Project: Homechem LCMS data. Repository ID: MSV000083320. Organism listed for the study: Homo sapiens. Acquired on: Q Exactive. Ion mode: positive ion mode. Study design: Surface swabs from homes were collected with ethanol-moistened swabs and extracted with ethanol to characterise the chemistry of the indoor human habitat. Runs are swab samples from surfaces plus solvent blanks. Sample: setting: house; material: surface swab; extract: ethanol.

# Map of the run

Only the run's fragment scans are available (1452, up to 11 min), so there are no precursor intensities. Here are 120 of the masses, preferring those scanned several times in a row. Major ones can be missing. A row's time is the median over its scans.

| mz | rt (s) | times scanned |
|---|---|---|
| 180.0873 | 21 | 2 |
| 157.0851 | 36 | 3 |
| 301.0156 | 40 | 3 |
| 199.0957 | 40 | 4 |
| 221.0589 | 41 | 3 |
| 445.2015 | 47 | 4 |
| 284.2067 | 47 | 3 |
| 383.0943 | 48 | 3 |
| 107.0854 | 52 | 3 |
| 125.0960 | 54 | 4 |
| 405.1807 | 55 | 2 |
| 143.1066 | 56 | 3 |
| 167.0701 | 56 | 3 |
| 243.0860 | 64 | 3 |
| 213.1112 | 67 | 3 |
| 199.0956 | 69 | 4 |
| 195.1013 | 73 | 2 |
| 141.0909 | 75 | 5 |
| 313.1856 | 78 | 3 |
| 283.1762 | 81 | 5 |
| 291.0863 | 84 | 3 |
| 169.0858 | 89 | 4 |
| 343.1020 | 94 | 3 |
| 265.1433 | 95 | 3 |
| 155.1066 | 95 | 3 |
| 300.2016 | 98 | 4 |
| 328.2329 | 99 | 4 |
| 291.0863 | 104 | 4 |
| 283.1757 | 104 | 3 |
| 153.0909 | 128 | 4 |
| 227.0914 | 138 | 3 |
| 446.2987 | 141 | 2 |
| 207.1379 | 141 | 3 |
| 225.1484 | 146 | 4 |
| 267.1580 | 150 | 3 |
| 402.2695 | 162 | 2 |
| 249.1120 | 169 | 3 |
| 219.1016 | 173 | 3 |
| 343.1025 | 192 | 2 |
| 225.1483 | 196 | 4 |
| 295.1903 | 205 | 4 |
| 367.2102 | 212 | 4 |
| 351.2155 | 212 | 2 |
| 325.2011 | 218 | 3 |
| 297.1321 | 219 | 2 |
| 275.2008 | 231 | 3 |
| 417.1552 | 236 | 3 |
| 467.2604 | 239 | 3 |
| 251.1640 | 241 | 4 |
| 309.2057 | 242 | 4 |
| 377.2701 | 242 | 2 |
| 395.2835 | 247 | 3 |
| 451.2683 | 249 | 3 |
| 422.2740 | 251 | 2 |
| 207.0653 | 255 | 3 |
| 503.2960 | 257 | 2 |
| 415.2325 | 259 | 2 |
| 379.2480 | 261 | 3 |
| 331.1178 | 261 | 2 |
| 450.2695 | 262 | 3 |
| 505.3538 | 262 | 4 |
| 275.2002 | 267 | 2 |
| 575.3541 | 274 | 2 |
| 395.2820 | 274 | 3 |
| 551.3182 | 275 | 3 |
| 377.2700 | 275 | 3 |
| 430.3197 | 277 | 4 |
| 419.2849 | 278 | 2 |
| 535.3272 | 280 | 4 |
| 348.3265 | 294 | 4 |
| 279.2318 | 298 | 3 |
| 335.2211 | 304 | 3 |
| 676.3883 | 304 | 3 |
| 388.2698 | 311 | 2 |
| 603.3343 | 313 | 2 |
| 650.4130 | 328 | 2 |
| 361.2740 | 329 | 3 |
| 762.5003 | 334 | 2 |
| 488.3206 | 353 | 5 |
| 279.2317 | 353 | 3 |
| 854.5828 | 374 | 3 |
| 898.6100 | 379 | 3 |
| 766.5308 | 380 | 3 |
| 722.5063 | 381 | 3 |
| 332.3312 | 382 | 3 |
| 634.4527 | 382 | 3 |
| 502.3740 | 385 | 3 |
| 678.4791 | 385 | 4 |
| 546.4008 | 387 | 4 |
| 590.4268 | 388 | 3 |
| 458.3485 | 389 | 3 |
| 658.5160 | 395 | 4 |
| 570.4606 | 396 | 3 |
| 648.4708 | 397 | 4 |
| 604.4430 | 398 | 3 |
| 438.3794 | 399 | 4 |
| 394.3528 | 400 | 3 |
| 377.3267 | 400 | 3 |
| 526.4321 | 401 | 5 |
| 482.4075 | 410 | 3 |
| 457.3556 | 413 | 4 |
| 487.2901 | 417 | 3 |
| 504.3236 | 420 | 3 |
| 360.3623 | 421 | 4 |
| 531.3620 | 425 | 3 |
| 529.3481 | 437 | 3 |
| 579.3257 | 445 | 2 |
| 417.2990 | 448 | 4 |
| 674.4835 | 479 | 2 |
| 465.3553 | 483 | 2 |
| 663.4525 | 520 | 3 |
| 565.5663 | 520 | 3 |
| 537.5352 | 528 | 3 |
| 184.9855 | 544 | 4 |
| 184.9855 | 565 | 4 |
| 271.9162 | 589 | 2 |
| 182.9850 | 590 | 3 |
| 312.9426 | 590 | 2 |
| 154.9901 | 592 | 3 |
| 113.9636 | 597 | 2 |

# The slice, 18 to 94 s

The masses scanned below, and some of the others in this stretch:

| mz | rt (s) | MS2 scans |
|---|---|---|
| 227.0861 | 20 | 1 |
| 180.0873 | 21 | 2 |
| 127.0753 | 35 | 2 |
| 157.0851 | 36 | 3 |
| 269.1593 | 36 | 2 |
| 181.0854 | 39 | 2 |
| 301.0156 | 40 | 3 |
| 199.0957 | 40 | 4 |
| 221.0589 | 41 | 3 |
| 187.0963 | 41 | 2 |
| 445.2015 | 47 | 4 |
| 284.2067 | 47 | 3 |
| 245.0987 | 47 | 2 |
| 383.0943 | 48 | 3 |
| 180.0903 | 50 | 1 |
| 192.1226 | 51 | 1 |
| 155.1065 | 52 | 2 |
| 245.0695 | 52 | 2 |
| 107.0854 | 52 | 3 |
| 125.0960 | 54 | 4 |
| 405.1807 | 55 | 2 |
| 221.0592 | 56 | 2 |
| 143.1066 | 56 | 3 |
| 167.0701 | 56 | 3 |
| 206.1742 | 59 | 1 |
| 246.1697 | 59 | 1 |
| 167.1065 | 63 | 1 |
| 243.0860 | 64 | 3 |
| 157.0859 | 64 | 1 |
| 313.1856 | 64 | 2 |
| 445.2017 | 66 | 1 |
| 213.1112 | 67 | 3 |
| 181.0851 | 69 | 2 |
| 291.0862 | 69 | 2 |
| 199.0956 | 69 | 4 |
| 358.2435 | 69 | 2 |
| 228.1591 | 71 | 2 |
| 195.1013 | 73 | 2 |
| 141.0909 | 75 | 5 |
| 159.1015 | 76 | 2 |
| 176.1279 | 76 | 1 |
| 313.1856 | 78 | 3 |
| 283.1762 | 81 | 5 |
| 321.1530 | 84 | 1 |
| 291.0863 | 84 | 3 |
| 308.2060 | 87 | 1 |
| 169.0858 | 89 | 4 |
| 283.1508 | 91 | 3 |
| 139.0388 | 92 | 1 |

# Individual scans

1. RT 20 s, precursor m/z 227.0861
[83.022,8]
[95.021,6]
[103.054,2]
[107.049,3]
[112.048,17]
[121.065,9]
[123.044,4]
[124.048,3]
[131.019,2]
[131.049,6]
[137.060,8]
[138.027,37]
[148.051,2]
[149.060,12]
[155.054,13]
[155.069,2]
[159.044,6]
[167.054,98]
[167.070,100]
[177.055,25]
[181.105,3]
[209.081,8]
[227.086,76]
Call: Likely siloxane background ion. A better scan would help confirm this. Estimated probability 0.93.

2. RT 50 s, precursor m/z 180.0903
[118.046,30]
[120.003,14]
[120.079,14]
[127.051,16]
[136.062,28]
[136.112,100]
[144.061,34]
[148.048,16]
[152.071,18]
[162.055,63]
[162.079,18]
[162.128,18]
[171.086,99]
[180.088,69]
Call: Losses from the precursor: H2O to 162.079. Small ions: 152.071 C8H10NO2+. No formula scored well. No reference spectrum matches.

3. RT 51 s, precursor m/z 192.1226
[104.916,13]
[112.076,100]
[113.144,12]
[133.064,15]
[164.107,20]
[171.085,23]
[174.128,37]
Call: Ion formula probably C8H18NO4+.

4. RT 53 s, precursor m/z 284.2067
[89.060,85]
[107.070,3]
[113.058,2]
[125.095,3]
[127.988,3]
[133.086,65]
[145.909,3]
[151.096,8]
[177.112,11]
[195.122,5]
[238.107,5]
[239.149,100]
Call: Losses from the precursor: C2H7N to 239.149. Fragments: 239.149 C10H23O6+, 151.096 C6H15O4+, 133.086 C6H13O3+, 89.060 C4H9O2+. [M+NH4]+ of C12H26O6; best candidate, uncertain: 3,6,9,12,15-Pentaoxaheptadecan-1-ol, CCOCCOCCOCCOCCOCCO. Estimated probability 0.55. Class: Organooxygen compounds.
Structure candidates for C12H26O6 [M+NH4]+, most likely first: 3,6,9,12,15-Pentaoxaheptadecan-1-ol, CCOCCOCCOCCOCCOCCO, p=55% | something else, p=45%

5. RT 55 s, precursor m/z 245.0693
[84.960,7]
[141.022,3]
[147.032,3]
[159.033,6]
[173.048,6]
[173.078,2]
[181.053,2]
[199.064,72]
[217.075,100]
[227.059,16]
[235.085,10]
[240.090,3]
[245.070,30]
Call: Likely metal adduct ion. Estimated probability 0.85.

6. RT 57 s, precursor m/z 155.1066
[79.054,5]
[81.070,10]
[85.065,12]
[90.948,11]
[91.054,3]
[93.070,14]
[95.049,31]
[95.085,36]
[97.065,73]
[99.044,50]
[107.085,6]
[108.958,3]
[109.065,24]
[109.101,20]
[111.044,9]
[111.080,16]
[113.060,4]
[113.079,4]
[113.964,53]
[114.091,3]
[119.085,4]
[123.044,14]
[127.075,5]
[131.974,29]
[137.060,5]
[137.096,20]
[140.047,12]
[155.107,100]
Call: Losses from the precursor: H2O to 137.096, C2H6O to 109.065, C4H8 to 99.044, C2H4O2 to 95.085. Fragment formulas: 137.096 C9H13O+, 109.065 C7H9O+, 99.044 C5H7O2+, 97.065 C6H9O+, 95.085 C7H11+, 95.049 C6H7O+. Ion C9H15O2+, likely [M+H]+ of C9H14O2; structure open. Estimated probability 0.85.

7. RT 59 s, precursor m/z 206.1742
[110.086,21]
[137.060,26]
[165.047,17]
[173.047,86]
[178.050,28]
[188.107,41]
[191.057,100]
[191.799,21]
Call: Ion formula probably C10H24NO3+.

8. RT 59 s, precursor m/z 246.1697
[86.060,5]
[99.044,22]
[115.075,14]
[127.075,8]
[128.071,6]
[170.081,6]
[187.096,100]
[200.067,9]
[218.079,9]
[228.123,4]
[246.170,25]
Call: Losses from the precursor: C3H9N to 187.096. Fragments: 187.096 C9H15O4+, 115.075 C6H11O2+, 99.044 C5H7O2+. Ion C12H24NO4+, likely [M]+ of C12H24NO4; structure open. Estimated probability 0.89. Class: Organonitrogen compounds.

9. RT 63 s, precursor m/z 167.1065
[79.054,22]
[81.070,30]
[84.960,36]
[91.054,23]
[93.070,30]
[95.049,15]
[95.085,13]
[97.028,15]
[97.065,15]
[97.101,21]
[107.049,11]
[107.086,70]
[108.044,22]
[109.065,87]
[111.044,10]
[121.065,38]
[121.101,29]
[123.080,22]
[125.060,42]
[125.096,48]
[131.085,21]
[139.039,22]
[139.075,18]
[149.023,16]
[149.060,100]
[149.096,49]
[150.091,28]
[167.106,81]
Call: Losses from the precursor: H2O to 149.096, C2H2O to 125.096, C3H6 to 125.060, C2H4O2 to 107.086. Fragments: 149.096 C10H13O+, 125.096 C8H13O+, 125.060 C7H9O2+, 121.065 C8H9O+, 109.065 C7H9O+, 107.086 C8H11+. Composition C10H15O2+; not identified further. Estimated probability 1.00.

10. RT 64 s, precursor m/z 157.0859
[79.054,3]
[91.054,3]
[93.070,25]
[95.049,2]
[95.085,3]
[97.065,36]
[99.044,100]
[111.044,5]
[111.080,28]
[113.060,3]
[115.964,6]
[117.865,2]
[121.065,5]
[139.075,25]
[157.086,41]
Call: Losses from the precursor: H2O to 139.075, CH2O2 to 111.080, C2H4O2 to 97.065, CH2O2 + H2O to 93.070. Composition C8H13O3+; not identified further. A better scan would help confirm this. Estimated probability 0.98.

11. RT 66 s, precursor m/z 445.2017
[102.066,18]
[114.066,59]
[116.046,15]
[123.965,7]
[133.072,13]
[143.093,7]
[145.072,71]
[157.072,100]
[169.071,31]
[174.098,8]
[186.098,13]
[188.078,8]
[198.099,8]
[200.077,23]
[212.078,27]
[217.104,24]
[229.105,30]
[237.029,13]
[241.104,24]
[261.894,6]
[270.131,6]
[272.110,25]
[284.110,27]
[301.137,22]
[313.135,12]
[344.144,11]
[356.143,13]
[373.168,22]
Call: Small ions: 114.066 C4H8N3O+, 102.066 C3H8N3O+. Candidate ion formulas, none certain: C21H29N6O3S+, score 0.21. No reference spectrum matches.

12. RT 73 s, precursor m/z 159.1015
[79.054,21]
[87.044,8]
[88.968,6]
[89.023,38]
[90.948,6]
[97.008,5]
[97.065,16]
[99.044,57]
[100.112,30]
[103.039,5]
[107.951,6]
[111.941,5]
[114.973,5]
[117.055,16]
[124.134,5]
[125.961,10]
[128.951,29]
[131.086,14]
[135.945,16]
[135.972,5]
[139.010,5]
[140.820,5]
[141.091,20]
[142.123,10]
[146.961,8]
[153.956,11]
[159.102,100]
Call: Losses from the precursor: H2O to 141.091, C3H6 to 117.055. Assigned ions: 99.044 C5H7O2+, 89.023 C3H5O3+. Ion C8H15O3+, likely [M+H]+ of C8H14O3; structure open. Estimated probability 0.89.

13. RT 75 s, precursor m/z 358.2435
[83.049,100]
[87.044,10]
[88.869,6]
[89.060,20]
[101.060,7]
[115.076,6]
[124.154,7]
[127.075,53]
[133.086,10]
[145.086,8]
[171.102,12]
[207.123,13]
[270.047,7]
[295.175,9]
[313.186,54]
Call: Losses from the precursor: C2H7N to 313.186. Assigned ions: 313.186 C13H29O8+, 83.049 C5H7O+. Ion formula probably C15H36NO8+. Estimated probability 0.51.

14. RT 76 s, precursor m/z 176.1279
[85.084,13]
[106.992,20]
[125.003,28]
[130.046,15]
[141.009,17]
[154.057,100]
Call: Composition C8H18NO3+; not identified further. A better scan would help confirm this.

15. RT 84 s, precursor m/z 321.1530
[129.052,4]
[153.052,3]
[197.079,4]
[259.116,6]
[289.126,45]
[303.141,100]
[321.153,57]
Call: Ion formula probably C14H25O8+. A better scan would help confirm this.

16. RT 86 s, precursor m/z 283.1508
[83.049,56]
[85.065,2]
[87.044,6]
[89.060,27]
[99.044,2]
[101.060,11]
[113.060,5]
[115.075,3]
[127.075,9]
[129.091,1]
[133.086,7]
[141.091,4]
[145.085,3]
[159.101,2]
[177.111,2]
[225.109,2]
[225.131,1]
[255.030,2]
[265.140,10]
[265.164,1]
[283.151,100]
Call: Losses from the precursor: H2O to 265.140. Assigned ions: 89.060 C4H9O2+, 83.049 C5H7O+. Ion formula probably C13H24NaO5+. Estimated probability 0.56.

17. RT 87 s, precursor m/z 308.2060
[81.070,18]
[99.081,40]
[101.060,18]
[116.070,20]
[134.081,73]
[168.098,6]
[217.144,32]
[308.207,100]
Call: Losses from the precursor: C3H9NO2 to 217.144. Fragment formulas: 217.144 C11H21O4+, 134.081 C5H12NO3+, 99.081 C6H11O+. Ion formula probably C14H30NO6+. Estimated probability 0.64.

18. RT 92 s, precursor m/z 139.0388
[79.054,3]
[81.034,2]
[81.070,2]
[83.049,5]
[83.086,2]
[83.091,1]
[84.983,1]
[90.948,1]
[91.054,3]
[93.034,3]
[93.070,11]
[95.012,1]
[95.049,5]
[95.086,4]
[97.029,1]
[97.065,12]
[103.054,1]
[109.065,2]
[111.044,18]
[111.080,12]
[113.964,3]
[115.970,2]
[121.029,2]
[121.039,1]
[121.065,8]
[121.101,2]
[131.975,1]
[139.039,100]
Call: Losses from the precursor: CO to 111.044, CO2 to 95.049, CH2O2 to 93.034. Composition C7H7O3+; not identified further.

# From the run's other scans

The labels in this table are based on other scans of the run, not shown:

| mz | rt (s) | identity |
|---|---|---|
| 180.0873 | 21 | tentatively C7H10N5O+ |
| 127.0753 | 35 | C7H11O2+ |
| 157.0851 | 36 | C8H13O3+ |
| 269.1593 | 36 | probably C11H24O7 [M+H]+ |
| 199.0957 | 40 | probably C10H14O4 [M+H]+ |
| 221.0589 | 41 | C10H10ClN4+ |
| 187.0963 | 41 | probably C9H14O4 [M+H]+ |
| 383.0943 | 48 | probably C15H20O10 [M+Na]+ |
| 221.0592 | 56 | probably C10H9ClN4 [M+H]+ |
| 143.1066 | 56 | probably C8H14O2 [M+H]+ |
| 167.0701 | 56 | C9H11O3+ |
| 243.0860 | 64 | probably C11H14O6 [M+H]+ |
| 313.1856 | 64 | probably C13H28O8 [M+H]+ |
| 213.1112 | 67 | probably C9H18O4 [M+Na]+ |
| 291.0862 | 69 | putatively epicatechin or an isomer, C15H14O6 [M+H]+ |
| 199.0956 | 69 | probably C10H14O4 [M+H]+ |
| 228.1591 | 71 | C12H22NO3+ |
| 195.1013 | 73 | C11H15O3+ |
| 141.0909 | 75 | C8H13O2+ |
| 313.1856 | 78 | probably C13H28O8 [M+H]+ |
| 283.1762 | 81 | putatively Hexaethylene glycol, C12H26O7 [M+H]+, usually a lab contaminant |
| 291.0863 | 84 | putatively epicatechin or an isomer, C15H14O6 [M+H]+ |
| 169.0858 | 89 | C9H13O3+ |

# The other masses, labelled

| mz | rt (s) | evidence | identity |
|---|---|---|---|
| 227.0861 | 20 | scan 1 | probably a siloxane background ion |
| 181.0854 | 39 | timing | probably [M+H-H2O]+ of the molecule that gives 199.0957 (C10H14O4) |
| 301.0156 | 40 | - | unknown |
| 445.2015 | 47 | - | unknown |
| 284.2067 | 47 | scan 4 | tentatively 3,6,9,12,15-Pentaoxaheptadecan-1-ol, C12H26O6 [M+NH4]+, usually a lab contaminant |
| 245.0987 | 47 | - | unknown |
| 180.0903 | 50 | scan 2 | unknown |
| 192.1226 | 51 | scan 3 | tentatively C8H18NO4+ |
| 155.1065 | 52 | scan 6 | probably C9H14O2 [M+H]+ |
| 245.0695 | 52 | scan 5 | probably a metal adduct ion |
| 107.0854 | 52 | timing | probably [M+H-2H2O]+ of the molecule that gives 143.1066 (C8H14O2) |
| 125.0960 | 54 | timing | probably [M+H-H2O]+ of the molecule that gives 143.1066 (C8H14O2) |
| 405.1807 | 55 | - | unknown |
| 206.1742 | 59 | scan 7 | tentatively C10H24NO3+ |
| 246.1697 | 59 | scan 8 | probably C12H24NO4 [M]+ |
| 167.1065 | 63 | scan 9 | C10H15O2+ |
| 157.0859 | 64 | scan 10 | probably C8H13O3+ |
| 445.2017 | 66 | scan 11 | unknown |
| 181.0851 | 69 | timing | probably [M+H-H2O]+ of the molecule that gives 199.0956 (C10H14O4) |
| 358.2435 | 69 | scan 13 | tentatively C15H36NO8+ |
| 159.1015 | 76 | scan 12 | probably C8H14O3 [M+H]+ |
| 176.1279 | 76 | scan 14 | probably C8H18NO3+ |
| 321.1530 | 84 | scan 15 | tentatively C14H25O8+ |
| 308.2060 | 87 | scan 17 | tentatively C14H30NO6+ |
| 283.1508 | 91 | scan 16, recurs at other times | tentatively C13H24NaO5+ (perhaps background, or a peak's tail) |
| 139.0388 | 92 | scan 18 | probably C7H7O3+ |

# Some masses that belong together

- At 40 s, 2 masses probably come from one molecule, C10H14O4: 199.0957 [M+H]+ and 181.0854 [M+H-H2O]+.
- At 56 s, 3 masses probably come from one molecule, C8H14O2: 143.1066 [M+H]+, 125.0960 [M+H-H2O]+ and 107.0854 [M+H-2H2O]+.
- At 69 s, 2 masses probably come from one molecule, C10H14O4: 199.0956 [M+H]+ and 181.0851 [M+H-H2O]+.